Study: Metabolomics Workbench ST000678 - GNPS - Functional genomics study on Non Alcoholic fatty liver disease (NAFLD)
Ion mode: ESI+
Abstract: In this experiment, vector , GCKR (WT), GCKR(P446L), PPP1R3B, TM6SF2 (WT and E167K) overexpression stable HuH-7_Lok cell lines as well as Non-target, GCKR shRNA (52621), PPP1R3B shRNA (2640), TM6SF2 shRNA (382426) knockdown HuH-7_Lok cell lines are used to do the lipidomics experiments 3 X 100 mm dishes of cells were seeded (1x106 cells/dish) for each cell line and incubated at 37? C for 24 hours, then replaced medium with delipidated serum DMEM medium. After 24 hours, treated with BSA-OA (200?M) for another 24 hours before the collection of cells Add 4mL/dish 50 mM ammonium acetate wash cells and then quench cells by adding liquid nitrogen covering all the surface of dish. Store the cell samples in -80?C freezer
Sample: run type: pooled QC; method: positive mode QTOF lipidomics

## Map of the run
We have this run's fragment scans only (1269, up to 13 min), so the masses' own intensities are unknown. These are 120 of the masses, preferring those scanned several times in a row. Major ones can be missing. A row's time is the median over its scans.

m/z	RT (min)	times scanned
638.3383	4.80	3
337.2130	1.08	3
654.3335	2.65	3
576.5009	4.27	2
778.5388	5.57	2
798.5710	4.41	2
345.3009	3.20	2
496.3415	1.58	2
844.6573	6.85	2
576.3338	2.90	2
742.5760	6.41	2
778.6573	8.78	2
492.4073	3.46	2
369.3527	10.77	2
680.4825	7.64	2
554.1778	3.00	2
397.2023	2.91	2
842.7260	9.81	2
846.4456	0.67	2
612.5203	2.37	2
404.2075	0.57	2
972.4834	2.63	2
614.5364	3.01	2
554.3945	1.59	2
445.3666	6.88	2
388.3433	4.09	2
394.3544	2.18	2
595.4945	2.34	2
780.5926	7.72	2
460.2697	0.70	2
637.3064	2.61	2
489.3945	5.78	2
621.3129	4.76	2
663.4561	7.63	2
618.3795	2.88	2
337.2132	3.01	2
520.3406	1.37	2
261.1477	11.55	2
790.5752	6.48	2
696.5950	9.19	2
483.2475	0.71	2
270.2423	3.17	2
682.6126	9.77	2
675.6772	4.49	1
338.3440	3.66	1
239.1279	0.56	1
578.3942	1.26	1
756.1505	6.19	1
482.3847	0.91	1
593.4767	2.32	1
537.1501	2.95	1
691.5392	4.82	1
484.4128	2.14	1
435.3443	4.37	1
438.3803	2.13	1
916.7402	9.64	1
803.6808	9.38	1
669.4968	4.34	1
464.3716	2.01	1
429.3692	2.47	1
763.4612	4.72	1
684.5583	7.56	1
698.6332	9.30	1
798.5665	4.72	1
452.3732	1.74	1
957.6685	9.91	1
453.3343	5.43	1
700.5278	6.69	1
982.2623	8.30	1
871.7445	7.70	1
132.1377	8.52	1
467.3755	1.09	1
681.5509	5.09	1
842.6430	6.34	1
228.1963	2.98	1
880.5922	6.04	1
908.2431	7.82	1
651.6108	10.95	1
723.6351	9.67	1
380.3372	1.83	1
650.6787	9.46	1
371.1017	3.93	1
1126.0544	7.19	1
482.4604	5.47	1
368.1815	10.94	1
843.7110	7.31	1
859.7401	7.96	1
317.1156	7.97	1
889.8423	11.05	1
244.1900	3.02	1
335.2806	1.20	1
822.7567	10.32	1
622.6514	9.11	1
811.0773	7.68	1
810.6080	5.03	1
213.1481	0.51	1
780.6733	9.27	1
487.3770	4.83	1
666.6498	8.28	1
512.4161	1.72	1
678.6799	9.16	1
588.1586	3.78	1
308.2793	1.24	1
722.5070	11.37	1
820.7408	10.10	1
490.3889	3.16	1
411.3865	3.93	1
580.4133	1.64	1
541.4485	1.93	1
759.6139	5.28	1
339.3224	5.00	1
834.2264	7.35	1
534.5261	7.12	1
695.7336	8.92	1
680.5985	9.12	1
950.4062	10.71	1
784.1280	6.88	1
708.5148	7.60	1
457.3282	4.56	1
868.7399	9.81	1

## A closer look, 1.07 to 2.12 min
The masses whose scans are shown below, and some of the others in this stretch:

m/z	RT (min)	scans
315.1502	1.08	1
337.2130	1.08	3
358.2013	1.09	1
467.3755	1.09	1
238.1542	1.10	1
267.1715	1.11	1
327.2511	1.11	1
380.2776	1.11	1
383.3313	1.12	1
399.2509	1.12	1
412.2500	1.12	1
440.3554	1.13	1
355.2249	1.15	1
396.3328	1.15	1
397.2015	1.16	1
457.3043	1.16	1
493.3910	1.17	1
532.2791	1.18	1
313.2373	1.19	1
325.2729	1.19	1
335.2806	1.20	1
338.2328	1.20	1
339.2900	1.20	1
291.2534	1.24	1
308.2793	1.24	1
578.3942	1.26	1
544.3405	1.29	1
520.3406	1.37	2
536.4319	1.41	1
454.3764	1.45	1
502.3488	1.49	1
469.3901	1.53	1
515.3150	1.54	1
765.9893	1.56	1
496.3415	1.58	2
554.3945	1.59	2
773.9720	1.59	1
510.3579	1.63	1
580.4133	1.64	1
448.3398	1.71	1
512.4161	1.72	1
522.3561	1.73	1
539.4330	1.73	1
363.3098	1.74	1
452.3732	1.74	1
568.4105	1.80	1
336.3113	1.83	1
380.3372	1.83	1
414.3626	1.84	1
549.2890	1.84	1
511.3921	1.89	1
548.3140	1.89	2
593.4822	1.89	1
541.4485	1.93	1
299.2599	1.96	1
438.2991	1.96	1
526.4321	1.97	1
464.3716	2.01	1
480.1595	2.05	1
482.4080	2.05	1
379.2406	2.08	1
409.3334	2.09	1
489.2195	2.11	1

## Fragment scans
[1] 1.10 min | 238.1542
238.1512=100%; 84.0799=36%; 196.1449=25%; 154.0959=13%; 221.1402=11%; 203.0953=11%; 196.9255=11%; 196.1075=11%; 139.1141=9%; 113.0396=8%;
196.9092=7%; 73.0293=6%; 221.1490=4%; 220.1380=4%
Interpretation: Losses from the precursor: C3H6 to 196.1075. Low-mass fragments fit 84.0799 C5H10N+, 73.0293 C3H5O2+. Often a marker: 84.0799 (lysine or pipecolate immonium); isomers are possible. No formula scored well. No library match.

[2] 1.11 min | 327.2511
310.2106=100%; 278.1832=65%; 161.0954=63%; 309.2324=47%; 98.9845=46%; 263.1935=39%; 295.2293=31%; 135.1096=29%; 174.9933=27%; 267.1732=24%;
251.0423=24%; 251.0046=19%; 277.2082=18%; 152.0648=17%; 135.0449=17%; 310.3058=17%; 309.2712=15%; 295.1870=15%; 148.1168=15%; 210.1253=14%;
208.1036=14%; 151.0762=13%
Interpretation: No formula scored well. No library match.

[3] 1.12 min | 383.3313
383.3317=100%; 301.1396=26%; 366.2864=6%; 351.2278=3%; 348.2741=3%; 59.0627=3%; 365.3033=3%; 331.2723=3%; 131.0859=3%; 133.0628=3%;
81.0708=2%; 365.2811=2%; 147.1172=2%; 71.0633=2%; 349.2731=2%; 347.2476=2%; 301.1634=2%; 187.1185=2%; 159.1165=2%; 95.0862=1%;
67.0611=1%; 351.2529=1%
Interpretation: Low-mass fragments fit 159.1165 C12H15+, 147.1172 C11H15+, 131.0859 C10H11+, 81.0708 C6H9+. No formula scored well. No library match.

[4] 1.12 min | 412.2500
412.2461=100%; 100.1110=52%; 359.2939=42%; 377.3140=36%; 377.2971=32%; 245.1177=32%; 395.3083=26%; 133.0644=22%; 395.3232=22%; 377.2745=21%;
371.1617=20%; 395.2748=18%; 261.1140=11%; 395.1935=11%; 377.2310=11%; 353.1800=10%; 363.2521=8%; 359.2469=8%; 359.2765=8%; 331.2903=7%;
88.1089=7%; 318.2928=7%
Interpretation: Low-mass fragments fit 100.1110 C6H14N+. No formula scored well. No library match.

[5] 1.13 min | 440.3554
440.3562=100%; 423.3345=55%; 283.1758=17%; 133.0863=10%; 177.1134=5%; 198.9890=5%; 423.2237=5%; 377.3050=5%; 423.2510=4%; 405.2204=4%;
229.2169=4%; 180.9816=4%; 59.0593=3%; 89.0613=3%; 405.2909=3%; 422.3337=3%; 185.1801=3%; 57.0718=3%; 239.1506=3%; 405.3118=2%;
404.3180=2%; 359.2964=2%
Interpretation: Low-mass fragments fit 133.0863 C6H13O3+, 59.0593 C2H7N2+. Often a marker: 133.0863 (polyethylene glycol unit); isomers are possible. No formula scored well. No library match.

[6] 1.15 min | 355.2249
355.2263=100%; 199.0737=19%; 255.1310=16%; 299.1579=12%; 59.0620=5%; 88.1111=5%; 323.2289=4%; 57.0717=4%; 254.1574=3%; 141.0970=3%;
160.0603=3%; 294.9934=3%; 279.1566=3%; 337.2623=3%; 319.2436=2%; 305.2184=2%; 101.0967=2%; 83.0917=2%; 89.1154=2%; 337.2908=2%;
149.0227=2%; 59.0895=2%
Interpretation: Low-mass fragments fit 101.0967 C6H13O+, 88.1111 C5H14N+. No formula scored well. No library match.

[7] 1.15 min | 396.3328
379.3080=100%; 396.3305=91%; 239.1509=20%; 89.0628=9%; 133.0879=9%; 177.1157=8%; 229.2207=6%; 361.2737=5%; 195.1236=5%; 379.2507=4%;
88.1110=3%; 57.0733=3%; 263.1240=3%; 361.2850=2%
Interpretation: Ion formula probably C20H46NO6+. This spectrum alone may not be enough to confirm it.

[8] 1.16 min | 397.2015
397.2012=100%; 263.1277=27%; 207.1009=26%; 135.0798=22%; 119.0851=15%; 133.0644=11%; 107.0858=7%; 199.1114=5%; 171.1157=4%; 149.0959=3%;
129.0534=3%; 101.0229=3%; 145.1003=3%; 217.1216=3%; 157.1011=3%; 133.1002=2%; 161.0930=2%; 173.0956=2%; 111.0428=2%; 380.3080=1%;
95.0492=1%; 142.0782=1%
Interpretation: Ion formula probably C24H29O5+. Confidence 0.58.
Peak formulas, by exact mass: 95.0492 = C6H7O+; 101.0229 = C4H5O3+; 107.0858 = C8H11+; 111.0428 = C6H7O2+; 119.0851 = C9H11+; 129.0534 = C6H9O3+; 133.0644 = C9H9O+; 133.1002 = C10H13+; 135.0798 = C9H11O+; 145.1003 = C11H13+; 149.0959 = C10H13O+; 157.1011 = C12H13+; 171.1157 = C13H15+; 173.0956 = C12H13O+; 199.1114 = C14H15O+ (C10H14O4 lost); 207.1009 = C12H15O3+ (C12H14O2 lost); 217.1216 = C14H17O2+ (C10H12O3 lost); 263.1277 = C15H19O4+ (C9H10O lost); 397.2012 = C24H29O5+ (precursor)
Chance of each structure for C24H30O6 [M+H-H2O]+: Dimethyldibenzylidene sorbitol, Cc1ccc(C2OC3COC(c4ccc(C)c(C)c4)OC3C(C(O)CO)O2)cc1C: 0.10; Cc1cc(C)cc(C2OC3COC(c4cc(C)cc(C)c4)OC3C(C(O)CO)O2)c1: 0.03; other: 0.87

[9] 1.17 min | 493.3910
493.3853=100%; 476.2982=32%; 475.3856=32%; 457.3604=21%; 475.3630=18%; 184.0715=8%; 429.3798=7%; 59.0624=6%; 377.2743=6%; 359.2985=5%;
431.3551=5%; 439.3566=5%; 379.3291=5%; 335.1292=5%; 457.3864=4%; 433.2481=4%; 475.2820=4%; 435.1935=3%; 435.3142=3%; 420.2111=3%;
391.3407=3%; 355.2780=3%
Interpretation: Ion formula probably C30H53O5+.

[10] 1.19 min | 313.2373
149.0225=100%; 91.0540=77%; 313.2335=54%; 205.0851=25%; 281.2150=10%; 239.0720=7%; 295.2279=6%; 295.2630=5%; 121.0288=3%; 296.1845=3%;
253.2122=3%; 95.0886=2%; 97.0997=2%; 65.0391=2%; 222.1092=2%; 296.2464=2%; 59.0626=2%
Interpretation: Ion formula probably C16H34NaO4+. Another ion of the same compound would help confirm this.

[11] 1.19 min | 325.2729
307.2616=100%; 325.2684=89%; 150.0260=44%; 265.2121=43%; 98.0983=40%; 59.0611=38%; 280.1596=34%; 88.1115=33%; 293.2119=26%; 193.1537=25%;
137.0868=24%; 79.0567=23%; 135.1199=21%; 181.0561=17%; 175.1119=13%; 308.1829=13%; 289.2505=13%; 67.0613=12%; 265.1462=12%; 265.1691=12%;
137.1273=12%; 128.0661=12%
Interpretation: Losses from the precursor: H2O to 307.2616, 2 H2O to 289.2505. Low-mass fragments fit 88.1115 C5H14N+, 59.0611 C2H7N2+. No formula scored well. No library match.

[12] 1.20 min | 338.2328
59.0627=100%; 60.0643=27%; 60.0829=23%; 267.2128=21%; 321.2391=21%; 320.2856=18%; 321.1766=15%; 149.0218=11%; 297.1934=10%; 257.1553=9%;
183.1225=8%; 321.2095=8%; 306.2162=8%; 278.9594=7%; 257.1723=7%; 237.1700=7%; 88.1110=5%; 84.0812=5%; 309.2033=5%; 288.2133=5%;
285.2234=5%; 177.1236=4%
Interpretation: Low-mass fragments fit 88.1110 C5H14N+, 84.0812 C5H10N+. No formula scored well. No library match.

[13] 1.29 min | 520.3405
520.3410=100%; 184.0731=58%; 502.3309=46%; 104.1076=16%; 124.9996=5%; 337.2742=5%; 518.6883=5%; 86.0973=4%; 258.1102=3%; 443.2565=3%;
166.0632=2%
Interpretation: LPC 18:2, C26H50NO7P, [M+H]+; lysophosphatidylcholine by its class-specific fragments. The chain is known only by its carbons and double bonds.
Peak formulas, by exact mass: 86.0973 = C5H12N+; 104.1076 = C5H14NO+; 124.9996 = C2H6O4P+; 184.0731 = C5H15NO4P+; 258.1102 = C8H21NO6P+; 337.2742 = C21H37O3+ (C5H14NO4P lost); 443.2565 = C23H40O6P+; 502.3309 = C26H49NO6P+ (H2O lost); 520.3410 = C26H51NO7P+ (precursor)

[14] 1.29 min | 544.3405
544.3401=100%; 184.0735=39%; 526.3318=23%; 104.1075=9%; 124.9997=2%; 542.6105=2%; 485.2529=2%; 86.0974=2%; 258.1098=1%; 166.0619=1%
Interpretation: LPC 20:4, C28H50NO7P, [M+H]+; lysophosphatidylcholine by its class-specific fragments.
Peak formulas, by exact mass: 86.0974 = C5H12N+; 104.1075 = C5H14NO+; 124.9997 = C2H6O4P+; 184.0735 = C5H15NO4P+; 526.3318 = C28H49NO6P+ (H2O lost); 544.3401 = C28H51NO7P+ (precursor)

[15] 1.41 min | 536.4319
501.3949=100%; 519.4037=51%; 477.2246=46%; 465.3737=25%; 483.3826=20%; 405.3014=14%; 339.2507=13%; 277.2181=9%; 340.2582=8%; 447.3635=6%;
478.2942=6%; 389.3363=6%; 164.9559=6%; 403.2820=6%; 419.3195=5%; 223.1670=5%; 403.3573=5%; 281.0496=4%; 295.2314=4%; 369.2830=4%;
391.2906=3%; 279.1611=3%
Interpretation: Losses from the precursor: NH3 to 519.4037, H2O + NH3 to 501.3949. No formula scored well. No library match.

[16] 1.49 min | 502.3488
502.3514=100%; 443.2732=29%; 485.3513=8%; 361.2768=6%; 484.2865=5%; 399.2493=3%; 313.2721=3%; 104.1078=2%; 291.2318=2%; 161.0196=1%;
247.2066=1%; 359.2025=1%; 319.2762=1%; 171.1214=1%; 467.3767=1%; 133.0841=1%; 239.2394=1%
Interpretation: Losses from the precursor: C3H9N to 443.2732. Low-mass fragments fit 104.1078 C5H14NO+. No formula scored well. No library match.

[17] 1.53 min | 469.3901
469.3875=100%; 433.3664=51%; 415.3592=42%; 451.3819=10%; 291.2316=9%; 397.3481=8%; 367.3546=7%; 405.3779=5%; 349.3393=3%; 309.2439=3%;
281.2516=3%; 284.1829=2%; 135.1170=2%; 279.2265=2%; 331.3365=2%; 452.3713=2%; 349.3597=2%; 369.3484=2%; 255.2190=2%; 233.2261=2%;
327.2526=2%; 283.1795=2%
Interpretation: C28H53O5+; most likely C28H52O5 as [M+H]+. No structure assigned. Confidence 0.85.
Peak formulas, by exact mass: 135.1170 = C10H15+; 309.2439 = C19H33O3+ (C9H20O2 lost); 331.3365 = C24H43+ (C4H10O5 lost); 367.3546 = C24H47O2+ (C4H6O3 lost); 397.3481 = C28H45O+; 415.3592 = C28H47O2+ (3 H2O lost); 433.3664 = C28H49O3+ (2 H2O lost); 469.3875 = C28H53O5+ (precursor)

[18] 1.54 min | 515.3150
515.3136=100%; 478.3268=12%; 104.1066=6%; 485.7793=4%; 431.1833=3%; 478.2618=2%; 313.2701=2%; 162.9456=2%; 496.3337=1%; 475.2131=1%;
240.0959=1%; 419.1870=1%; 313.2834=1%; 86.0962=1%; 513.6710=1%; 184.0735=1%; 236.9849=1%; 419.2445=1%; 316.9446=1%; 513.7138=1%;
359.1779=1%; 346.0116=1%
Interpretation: Low-mass fragments fit 104.1066 C5H14NO+, 86.0962 C5H12N+. Often a marker: 104.1066 (choline); isomers are possible. No formula scored well. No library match.

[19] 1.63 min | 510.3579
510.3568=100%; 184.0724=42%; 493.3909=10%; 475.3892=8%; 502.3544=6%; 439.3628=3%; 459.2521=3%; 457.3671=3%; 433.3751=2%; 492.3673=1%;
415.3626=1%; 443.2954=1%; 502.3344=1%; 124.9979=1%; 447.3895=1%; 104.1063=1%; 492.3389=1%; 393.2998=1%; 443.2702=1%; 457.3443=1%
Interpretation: Fragments are those of a lysophosphatidylcholine. Mass fits LPC 17:0, C25H52NO7P, as [M+H]+. Branching and the place of the chain on the backbone are not determined.
Peak formulas, by exact mass: 184.0724 = C5H15NO4P+; 510.3568 = C25H53NO7P+ (precursor)

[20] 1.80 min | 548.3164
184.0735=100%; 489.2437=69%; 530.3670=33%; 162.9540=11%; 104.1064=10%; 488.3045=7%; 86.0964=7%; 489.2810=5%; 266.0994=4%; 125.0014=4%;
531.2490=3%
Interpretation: Low-mass fragments fit 104.1064 C5H14NO+, 86.0964 C5H12N+. No formula scored well. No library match.

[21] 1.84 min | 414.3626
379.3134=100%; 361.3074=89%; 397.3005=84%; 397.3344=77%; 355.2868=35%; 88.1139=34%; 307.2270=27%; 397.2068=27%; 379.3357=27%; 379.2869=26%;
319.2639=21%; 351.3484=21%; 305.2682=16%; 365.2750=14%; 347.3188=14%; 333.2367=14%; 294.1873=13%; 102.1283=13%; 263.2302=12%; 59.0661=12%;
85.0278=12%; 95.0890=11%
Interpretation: Losses from the precursor: NH3 to 397.3344, C3H9N to 355.2868. Low-mass fragments fit 102.1283 C6H16N+, 85.0278 C4H5O2+. No formula scored well. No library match.

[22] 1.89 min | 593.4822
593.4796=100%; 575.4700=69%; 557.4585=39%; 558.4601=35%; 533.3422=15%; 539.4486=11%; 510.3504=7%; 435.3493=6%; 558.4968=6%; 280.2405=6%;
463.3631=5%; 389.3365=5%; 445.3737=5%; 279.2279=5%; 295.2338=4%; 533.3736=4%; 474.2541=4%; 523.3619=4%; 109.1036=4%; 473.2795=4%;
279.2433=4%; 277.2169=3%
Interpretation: Ion formula probably C36H65O6+. This spectrum alone may not be enough to confirm it. Confidence 0.74.
Peak formulas, by exact mass: 277.2169 = C18H29O2+; 435.3493 = C27H47O4+ (C9H18O2 lost); 539.4486 = C36H59O3+ (3 H2O lost); 557.4585 = C36H61O4+ (2 H2O lost); 558.4601 = C36H62O4+•; 575.4700 = C36H63O5+ (H2O lost); 593.4796 = C36H65O6+ (precursor)

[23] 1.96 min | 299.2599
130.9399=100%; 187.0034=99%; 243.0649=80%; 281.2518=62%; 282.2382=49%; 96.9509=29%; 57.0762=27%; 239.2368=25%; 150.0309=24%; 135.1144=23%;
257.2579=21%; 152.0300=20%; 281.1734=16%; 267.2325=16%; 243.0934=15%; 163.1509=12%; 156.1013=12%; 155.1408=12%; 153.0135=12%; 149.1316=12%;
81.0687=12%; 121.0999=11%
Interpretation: Ion formula probably C18H35O3+. Another ion of the same compound would help confirm this.

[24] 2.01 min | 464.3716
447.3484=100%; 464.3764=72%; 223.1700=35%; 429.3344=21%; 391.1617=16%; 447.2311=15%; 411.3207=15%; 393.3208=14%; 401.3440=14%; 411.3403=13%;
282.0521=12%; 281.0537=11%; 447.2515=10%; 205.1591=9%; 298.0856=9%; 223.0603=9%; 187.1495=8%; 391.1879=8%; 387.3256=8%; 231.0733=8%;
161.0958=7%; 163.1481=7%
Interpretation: The ion is C28H50NO4+. Confidence 0.97.
Peak formulas, by exact mass: 161.0958 = C11H13O+; 163.1481 = C12H19+; 205.1591 = C14H21O+; 223.1700 = C14H23O2+; 387.3256 = C26H43O2+ (C2H7NO2 lost); 393.3208 = C24H43NO3+•; 429.3344 = C28H45O3+ (H2O + NH3 lost); 447.3484 = C28H47O4+ (NH3 lost); 464.3764 = C28H50NO4+ (precursor)

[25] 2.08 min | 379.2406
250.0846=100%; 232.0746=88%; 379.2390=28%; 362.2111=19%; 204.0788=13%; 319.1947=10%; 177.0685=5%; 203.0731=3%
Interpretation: Octocrylene, CCCCC(CC)COC(=O)C(C#N)=C(c1ccccc1)c1ccccc1; C24H27NO2, [M+NH4]+. No standard was run. Confidence 0.94. Class: Benzene and substituted derivatives.
Peak formulas, by exact mass: 177.0685 = C14H9+; 250.0846 = C16H12NO2+ (C8H19N lost); 362.2111 = C24H28NO2+ (NH3 lost); 379.2390 = C24H31N2O2+ (precursor)
Chance of each structure for C24H27NO2 [M+NH4]+: Octocrylene, CCCCC(CC)COC(=O)C(C#N)=C(c1ccccc1)c1ccccc1: 0.94; other: 0.06

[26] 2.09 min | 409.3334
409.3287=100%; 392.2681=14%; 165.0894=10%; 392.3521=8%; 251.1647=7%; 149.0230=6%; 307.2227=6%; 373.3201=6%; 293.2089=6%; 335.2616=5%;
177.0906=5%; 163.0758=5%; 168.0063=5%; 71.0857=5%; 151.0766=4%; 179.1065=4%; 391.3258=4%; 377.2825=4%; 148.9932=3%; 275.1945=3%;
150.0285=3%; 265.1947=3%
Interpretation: Low-mass fragments fit 71.0857 C5H11+. No formula scored well. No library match.

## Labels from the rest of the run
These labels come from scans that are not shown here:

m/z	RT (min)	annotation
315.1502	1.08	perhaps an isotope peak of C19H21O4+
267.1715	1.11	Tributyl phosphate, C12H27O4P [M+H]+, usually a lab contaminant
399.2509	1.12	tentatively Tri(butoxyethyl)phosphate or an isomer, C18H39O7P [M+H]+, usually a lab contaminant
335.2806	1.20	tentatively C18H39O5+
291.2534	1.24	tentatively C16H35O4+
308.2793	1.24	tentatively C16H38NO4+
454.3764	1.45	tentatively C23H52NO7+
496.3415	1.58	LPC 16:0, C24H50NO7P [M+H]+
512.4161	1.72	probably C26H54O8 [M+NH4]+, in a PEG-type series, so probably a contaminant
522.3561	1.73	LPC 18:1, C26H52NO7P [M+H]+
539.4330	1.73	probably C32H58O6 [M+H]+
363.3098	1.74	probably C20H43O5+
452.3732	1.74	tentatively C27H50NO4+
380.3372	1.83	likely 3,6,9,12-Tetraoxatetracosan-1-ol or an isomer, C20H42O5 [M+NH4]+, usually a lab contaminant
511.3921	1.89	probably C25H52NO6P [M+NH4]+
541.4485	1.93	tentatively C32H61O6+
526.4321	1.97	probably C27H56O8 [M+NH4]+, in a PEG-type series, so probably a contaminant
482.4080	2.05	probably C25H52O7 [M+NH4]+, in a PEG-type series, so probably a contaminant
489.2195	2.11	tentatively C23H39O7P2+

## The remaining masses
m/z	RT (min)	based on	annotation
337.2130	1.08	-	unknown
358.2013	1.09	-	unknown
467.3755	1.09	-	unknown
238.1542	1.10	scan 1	unknown
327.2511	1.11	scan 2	unknown
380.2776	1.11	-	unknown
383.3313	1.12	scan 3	unknown
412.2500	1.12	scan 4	unknown
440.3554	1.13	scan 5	unknown
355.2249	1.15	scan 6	unknown
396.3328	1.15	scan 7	tentatively C20H46NO6+
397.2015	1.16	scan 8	tentatively C24H29O5+
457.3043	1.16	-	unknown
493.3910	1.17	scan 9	tentatively C30H53O5+
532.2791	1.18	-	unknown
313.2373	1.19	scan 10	tentatively C16H34NaO4+
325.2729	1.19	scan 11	unknown
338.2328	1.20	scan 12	unknown
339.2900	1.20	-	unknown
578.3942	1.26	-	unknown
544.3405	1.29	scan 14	LPC 20:4, C28H50NO7P [M+H]+
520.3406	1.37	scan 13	LPC 18:2, C26H50NO7P [M+H]+
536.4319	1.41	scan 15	unknown
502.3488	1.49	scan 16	unknown
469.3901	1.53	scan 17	probably C28H52O5 [M+H]+
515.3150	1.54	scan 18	unknown
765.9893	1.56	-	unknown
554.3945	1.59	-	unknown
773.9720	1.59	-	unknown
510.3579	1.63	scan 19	LPC 17:0, C25H52NO7P [M+H]+
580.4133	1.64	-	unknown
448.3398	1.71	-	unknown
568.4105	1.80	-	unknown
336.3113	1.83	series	probably a PEG-type polymer or detergent, one of a series 44.026 Da apart in neutral mass
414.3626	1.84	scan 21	unknown
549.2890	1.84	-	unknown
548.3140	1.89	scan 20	unknown
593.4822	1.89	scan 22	tentatively C36H65O6+
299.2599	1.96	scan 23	tentatively C18H35O3+
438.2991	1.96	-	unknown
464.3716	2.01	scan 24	C28H50NO4+
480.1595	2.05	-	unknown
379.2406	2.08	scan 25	Octocrylene, C24H27NO2 [M+NH4]+, usually a lab contaminant
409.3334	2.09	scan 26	unknown